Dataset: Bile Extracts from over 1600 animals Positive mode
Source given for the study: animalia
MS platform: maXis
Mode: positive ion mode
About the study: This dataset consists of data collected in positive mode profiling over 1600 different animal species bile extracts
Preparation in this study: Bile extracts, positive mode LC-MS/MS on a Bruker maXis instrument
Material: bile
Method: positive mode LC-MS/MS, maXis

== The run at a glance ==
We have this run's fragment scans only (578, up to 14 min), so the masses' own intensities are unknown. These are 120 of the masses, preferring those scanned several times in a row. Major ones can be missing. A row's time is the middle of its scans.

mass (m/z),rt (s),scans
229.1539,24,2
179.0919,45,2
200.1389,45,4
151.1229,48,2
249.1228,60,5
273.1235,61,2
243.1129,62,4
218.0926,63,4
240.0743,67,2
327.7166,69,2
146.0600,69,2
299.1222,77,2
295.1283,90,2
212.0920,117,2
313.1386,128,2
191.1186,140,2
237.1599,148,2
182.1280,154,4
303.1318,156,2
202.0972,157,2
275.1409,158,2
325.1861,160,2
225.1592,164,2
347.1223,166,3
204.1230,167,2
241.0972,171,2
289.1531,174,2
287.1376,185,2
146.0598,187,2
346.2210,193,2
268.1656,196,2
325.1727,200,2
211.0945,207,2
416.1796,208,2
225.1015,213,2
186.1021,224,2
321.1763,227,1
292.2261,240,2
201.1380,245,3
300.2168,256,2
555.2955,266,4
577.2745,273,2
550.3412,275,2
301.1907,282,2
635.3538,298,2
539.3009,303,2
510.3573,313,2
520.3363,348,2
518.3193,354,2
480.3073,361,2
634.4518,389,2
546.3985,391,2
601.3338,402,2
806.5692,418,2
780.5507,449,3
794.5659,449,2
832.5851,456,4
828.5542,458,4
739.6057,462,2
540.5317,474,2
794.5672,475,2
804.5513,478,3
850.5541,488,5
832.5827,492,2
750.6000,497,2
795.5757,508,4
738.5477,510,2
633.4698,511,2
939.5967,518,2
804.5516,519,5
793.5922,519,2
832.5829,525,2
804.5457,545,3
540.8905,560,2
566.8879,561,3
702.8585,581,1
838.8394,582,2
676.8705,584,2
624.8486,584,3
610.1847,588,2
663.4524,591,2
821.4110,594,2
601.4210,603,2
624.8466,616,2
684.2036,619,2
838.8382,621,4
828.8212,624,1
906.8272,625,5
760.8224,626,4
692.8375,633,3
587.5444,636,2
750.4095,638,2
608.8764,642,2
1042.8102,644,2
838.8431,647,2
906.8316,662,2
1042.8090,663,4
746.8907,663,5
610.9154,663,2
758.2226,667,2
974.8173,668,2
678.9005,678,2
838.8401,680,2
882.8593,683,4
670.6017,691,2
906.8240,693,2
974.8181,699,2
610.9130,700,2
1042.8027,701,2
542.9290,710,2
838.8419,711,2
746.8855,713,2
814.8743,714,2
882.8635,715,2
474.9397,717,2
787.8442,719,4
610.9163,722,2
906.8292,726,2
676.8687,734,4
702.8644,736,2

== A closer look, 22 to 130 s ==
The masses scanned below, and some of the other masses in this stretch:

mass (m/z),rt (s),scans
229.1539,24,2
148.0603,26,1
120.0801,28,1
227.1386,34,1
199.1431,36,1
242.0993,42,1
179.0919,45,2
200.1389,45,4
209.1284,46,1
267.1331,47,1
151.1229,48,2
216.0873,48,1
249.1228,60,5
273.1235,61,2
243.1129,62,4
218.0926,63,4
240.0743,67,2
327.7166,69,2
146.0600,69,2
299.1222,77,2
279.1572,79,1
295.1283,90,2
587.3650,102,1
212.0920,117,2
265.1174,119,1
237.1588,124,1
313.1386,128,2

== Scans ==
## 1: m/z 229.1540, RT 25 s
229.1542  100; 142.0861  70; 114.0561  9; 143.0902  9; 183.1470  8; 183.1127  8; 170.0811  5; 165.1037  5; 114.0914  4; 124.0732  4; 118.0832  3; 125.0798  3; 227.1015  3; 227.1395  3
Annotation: Ion C11H21N2O3+, likely [M+H]+ of C11H20N2O3; structure open. Confidence 0.79.
Peaks:
- 114.0914 C6H12NO+
- 142.0861 C7H12NO2+ loss of C4H9NO
- 170.0811 C8H12NO3+ loss of C3H9N
- 183.1127 C9H15N2O2+ loss of C2H6O
- 183.1470 C10H19N2O+ loss of CH2O2
- 229.1542 C11H21N2O3+ (precursor)

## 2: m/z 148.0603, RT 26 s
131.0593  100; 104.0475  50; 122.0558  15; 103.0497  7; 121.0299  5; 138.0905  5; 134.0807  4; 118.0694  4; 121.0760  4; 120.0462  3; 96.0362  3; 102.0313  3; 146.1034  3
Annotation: Tentative composition C5H10NO4+. Some main peaks are unassigned, so the spectrum may be mixed.

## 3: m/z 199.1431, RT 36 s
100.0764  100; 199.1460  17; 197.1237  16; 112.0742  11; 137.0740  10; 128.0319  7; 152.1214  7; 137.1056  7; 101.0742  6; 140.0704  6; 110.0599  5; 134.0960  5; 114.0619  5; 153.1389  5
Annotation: Tentative composition C10H19N2O2+. Confidence 0.68.
Peaks:
- 100.0764 C5H10NO+ loss of C5H9NO
- 110.0599 C6H8NO+ loss of C4H11NO
- 112.0742 C6H10NO+ loss of C4H9NO
- 134.0960 C9H12N+
- 137.1056 C8H13N2+ loss of C2H6O2
- 140.0704 C7H10NO2+ loss of C3H9N
- 153.1389 C9H17N2+ loss of CH2O2

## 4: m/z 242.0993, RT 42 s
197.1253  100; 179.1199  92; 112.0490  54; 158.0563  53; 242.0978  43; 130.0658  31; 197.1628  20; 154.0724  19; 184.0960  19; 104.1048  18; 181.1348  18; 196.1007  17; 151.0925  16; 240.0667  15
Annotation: Tentative composition C9H17NNaO5+. Another ion of the same compound would help confirm this.

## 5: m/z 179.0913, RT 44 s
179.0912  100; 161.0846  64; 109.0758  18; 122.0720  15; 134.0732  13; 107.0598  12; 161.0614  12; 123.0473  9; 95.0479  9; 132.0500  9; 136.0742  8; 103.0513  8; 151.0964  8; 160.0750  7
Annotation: Precursor loses CO to 151.0964. Small ions: 109.0758 C6H9N2+. No confident formula. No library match.

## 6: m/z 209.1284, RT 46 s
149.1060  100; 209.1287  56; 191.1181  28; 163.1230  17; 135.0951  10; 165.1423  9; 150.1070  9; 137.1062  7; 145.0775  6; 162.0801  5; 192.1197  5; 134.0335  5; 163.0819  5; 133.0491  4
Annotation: Tentative composition C11H17N2O2+. Another ion of the same compound would help confirm this. Confidence 0.50.
Peaks:
- 137.1062 C8H13N2+ loss of C3H4O2
- 149.1060 C9H13N2+ loss of C2H4O2
- 163.1230 C10H15N2+ loss of CH2O2
- 191.1181 C11H15N2O+ loss of H2O
- 209.1287 C11H17N2O2+ (precursor)

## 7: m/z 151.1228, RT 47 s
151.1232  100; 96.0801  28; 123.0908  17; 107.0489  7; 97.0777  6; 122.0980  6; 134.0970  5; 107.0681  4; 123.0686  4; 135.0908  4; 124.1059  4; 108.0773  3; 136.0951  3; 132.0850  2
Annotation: Ion C9H15N2+, likely [M+H]+ of C9H14N2; structure open. Confidence 0.91.
Peaks:
- 96.0801 C6H10N+ loss of C3H5N
- 123.0908 C7H11N2+ loss of C2H4
- 134.0970 C9H12N+ loss of NH3
- 135.0908 C8H11N2+ loss of CH4
- 151.1232 C9H15N2+ (precursor)
Possible structures for C9H14N2 [M+H]+ (probability):
- 2-ethyl-3,5,6-trimethylpyrazine, CCc1nc(C)c(C)nc1C: 0.29
- not listed: 0.71

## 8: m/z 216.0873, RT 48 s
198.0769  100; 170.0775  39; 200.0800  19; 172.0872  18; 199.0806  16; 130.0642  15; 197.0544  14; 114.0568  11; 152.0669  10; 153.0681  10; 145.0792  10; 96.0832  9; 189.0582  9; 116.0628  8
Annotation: Precursor loses H2O to 198.0769. No confident formula. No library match.

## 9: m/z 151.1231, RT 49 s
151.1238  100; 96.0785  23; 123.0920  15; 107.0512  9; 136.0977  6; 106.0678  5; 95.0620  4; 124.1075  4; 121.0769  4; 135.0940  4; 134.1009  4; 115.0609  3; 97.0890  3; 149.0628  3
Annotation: Precursor loses C2H4 to 123.0920. Small ions: 123.0920 C7H11N2+. No confident formula. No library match.

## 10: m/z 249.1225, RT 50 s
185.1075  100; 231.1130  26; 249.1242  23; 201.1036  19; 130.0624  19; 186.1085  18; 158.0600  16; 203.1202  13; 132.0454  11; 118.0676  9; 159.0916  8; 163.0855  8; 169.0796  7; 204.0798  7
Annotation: Ion C13H17N2O3+, likely [M+H]+ of C13H16N2O3; structure open. Confidence 0.77.
Peaks:
- 158.0600 C10H8NO+ loss of C3H9NO2
- 159.0916 C10H11N2+ loss of C3H6O3
- 163.0855 C9H11N2O+ loss of C4H6O2
- 185.1075 C12H13N2+ loss of CH2O2 + H2O
- 231.1130 C13H15N2O2+ loss of H2O
- 249.1242 C13H17N2O3+ (precursor)
Possible structures for C13H16N2O3 [M+H]+ (probability):
- 1-(3-methoxy-2-nitrostyryl)pyrrolidine, COc1cccc(C=CN2CCCC2)c1[N+](=O)[O-]: 0.10
- not listed: 0.90

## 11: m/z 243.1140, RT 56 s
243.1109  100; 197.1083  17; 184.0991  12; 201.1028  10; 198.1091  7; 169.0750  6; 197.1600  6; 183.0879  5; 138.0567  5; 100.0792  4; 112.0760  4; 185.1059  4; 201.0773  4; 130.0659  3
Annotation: Tentative composition C14H15N2O2+. This scan alone may not settle the call.

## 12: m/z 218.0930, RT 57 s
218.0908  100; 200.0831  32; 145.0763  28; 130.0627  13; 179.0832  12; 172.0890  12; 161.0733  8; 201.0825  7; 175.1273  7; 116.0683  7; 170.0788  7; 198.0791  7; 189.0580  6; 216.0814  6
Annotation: Tentative composition C11H12N3O2+. This scan alone may not settle the call.

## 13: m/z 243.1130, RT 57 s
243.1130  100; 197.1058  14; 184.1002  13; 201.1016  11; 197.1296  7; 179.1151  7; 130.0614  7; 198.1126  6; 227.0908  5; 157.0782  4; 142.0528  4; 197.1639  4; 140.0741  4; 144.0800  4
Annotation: Tentative composition C14H15N2O2+.

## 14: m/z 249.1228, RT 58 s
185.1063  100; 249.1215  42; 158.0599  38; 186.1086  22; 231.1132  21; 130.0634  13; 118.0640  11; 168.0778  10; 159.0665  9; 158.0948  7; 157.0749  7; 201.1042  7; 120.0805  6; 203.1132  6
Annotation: Tentative composition C13H17N2O3+. Confidence 0.76.
Peaks:
- 118.0640 C8H8N+
- 120.0805 C8H10N+
- 130.0634 C9H8N+
- 157.0749 C10H9N2+ loss of C3H8O3
- 158.0599 C10H8NO+ loss of C3H9NO2
- 158.0948 C11H12N+ loss of C2H5NO3
- 185.1063 C12H13N2+ loss of CH2O2 + H2O
- 231.1132 C13H15N2O2+ loss of H2O
- 249.1215 C13H17N2O3+ (precursor)

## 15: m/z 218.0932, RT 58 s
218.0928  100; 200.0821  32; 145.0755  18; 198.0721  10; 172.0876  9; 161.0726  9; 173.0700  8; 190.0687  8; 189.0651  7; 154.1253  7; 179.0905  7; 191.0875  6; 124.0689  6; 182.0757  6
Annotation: Tentative composition C11H12N3O2+. This scan alone may not settle the call.

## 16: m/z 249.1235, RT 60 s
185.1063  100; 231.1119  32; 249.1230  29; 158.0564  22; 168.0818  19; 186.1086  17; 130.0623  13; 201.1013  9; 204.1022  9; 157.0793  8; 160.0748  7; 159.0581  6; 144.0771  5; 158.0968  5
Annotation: Tentative composition C13H17N2O3+. Confidence 0.76.
Peaks:
- 158.0968 C11H12N+ loss of C2H5NO3
- 160.0748 C10H10NO+ loss of C3H7NO2
- 185.1063 C12H13N2+ loss of CH2O2 + H2O
- 201.1013 C12H13N2O+ loss of CH4O2
- 204.1022 C12H14NO2+ loss of CH3NO
- 231.1119 C13H15N2O2+ loss of H2O
- 249.1230 C13H17N2O3+ (precursor)

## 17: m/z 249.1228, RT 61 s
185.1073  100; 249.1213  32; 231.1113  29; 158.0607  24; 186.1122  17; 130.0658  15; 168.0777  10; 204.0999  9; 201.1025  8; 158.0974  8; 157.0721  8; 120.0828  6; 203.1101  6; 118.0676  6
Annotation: Tentative composition C13H17N2O3+. Confidence 0.76.
Peaks:
- 130.0658 C9H8N+
- 158.0607 C10H8NO+ loss of C3H9NO2
- 185.1073 C12H13N2+ loss of CH2O2 + H2O
- 201.1025 C12H13N2O+ loss of CH4O2
- 204.0999 C12H14NO2+ loss of CH3NO
- 231.1113 C13H15N2O2+ loss of H2O
- 249.1213 C13H17N2O3+ (precursor)

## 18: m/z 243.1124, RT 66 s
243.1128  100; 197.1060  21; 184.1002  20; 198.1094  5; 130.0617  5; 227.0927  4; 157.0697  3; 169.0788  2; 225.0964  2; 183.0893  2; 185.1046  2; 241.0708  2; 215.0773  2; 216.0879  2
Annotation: Ion C14H15N2O2+, likely [M+H]+ of C14H14N2O2; structure open. Confidence 0.86.
Peaks:
- 183.0893 C12H11N2+ loss of C2H4O2
- 197.1060 C13H13N2+ loss of CH2O2
- 243.1128 C14H15N2O2+ (precursor)

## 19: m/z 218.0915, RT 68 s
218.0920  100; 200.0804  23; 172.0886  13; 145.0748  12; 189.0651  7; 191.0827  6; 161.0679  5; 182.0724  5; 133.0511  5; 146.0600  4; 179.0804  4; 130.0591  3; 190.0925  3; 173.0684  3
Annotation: Ion C11H12N3O2+, likely [M+H]+ of C11H11N3O2; structure open. Confidence 0.80.
Peaks:
- 130.0591 C4H8N3O2+ loss of C7H4
- 145.0748 C9H9N2+ loss of C2H3NO2
- 146.0600 C9H8NO+ loss of C2H4N2O
- 173.0684 C10H9N2O+ loss of CH3NO
- 179.0804 C9H11N2O2+ loss of C2HN
- 189.0651 C10H9N2O2+ loss of CH3N
- 200.0804 C11H10N3O+ loss of H2O
- 218.0920 C11H12N3O2+ (precursor)

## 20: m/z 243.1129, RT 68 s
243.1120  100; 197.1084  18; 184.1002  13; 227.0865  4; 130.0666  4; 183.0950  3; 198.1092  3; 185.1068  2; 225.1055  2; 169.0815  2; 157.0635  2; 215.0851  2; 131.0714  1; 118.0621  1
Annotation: Ion C14H15N2O2+, likely [M+H]+ of C14H14N2O2; structure open.

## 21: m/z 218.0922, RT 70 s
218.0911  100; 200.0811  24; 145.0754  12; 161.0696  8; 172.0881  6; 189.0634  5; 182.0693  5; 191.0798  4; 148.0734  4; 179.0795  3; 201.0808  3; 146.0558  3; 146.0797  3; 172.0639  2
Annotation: Ion C11H12N3O2+, likely [M+H]+ of C11H11N3O2; structure open. Confidence 0.80.
Peaks:
- 145.0754 C9H9N2+ loss of C2H3NO2
- 148.0734 C9H10NO+ loss of C2H2N2O
- 161.0696 C9H9N2O+ loss of C2H3NO
- 179.0795 C9H11N2O2+ loss of C2HN
- 182.0693 C11H8N3+ loss of 2 H2O
- 189.0634 C10H9N2O2+ loss of CH3N
- 191.0798 C10H11N2O2+ loss of HCN
- 200.0811 C11H10N3O+ loss of H2O
- 218.0911 C11H12N3O2+ (precursor)

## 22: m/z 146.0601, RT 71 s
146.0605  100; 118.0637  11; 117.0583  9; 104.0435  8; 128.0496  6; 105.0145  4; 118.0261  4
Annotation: Composition C9H8NO+; not identified further. This scan alone may not settle the call.

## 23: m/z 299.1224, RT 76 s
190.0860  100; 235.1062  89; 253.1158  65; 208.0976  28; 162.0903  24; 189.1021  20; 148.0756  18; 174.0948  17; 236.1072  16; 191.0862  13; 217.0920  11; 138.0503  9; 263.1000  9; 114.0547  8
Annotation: Ion C13H19N2O6+, likely [M+H]+ of C13H18N2O6; structure open. Confidence 0.73. Likely class: Carboxylic acids and derivatives.
Peaks:
- 114.0547 C5H8NO2+
- 148.0756 C9H10NO+
- 162.0903 C10H12NO+
- 189.1021 C11H13N2O+
- 190.0860 C11H12NO2+
- 208.0976 C11H14NO3+ loss of C2H5NO3
- 235.1062 C12H15N2O3+ loss of CH2O2 + H2O
- 253.1158 C12H17N2O4+ loss of CH2O2
- 263.1000 C13H15N2O4+ loss of 2 H2O

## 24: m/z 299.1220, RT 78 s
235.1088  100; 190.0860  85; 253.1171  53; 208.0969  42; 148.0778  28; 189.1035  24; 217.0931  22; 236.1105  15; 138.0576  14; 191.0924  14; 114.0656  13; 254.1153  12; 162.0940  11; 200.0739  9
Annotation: Ion C13H19N2O6+, likely [M+H]+ of C13H18N2O6; structure open. Confidence 0.72.
Peaks:
- 190.0860 C11H12NO2+
- 208.0969 C11H14NO3+ loss of C2H5NO3
- 253.1171 C12H17N2O4+ loss of CH2O2

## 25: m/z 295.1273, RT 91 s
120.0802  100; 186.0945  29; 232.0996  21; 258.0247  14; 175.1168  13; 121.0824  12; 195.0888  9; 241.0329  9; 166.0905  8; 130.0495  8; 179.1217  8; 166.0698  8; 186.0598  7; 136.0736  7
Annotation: Tentatively Glutamylphenylalanine, NC(CCC(=O)NC(Cc1ccccc1)C(=O)O)C(=O)O (C14H18N2O5, [M+H]+). Confidence 0.56. Likely class: Carboxylic acids and derivatives.
Peaks:
- 120.0802 C8H10N+
- 130.0495 C5H8NO3+
- 136.0736 C8H10NO+
- 166.0698 C5H12NO5+
- 195.0888 C13H11N2+
Possible structures for C14H18N2O5 [M+H]+ (probability):
- Glutamylphenylalanine, NC(CCC(=O)NC(Cc1ccccc1)C(=O)O)C(=O)O: 0.56
- not listed: 0.44

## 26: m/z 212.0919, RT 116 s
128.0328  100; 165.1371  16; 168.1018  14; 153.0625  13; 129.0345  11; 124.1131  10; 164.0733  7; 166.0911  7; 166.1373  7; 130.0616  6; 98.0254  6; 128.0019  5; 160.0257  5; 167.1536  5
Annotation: Precursor loses CO2 to 168.1018. No confident formula. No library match.

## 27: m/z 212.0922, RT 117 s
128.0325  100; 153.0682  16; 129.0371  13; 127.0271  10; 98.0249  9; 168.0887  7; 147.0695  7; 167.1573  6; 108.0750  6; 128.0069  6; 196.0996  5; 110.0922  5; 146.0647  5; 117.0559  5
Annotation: Tentative formulas, best first: C10H14NO4+, score 0.19. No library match.

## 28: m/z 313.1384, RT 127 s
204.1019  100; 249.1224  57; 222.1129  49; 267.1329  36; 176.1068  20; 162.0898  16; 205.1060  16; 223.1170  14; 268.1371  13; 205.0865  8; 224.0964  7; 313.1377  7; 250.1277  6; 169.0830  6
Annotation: Ion C14H21N2O6+, likely [M+H]+ of C14H20N2O6; structure open. Confidence 0.78. Likely class: Carboxylic acids and derivatives.
Peaks:
- 162.0898 C10H12NO+
- 176.1068 C11H14NO+
- 204.1019 C12H14NO2+
- 205.0865 C12H13O3+
- 222.1129 C12H16NO3+ loss of C2H5NO3
- 249.1224 C13H17N2O3+ loss of CH2O2 + H2O
- 267.1329 C13H19N2O4+ loss of CH2O2
- 313.1377 C14H21N2O6+ (precursor)

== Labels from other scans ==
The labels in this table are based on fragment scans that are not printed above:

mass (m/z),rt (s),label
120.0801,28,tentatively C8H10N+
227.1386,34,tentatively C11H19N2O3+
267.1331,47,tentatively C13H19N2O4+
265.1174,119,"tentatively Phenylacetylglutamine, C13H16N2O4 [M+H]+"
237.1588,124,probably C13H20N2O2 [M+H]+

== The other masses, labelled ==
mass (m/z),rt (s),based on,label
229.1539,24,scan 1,probably C11H20N2O3 [M+H]+
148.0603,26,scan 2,tentatively C5H10NO4+ (the spectrum may be mixed)
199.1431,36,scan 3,tentatively C10H19N2O2+
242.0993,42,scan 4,tentatively C9H17NNaO5+
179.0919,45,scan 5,no label
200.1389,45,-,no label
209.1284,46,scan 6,tentatively C11H17N2O2+
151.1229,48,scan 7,probably C9H14N2 [M+H]+
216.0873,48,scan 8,no label
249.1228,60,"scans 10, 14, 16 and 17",probably C13H16N2O3 [M+H]+
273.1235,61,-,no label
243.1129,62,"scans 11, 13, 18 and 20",probably C14H14N2O2 [M+H]+
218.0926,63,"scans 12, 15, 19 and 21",probably C11H11N3O2 [M+H]+
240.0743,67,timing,probably [M+Na]+ of the molecule that gives 218.0926 (C11H11N3O2)
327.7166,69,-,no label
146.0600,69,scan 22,probably C9H8NO+
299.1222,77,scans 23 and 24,probably C13H18N2O6 [M+H]+
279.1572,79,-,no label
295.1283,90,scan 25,"tentatively Glutamylphenylalanine, C14H18N2O5 [M+H]+"
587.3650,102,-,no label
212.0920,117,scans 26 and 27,no label
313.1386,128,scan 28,probably C14H20N2O6 [M+H]+

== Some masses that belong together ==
- At 63 s, 2 masses probably come from one molecule, C11H11N3O2: 218.0926 [M+H]+ and 240.0743 [M+Na]+.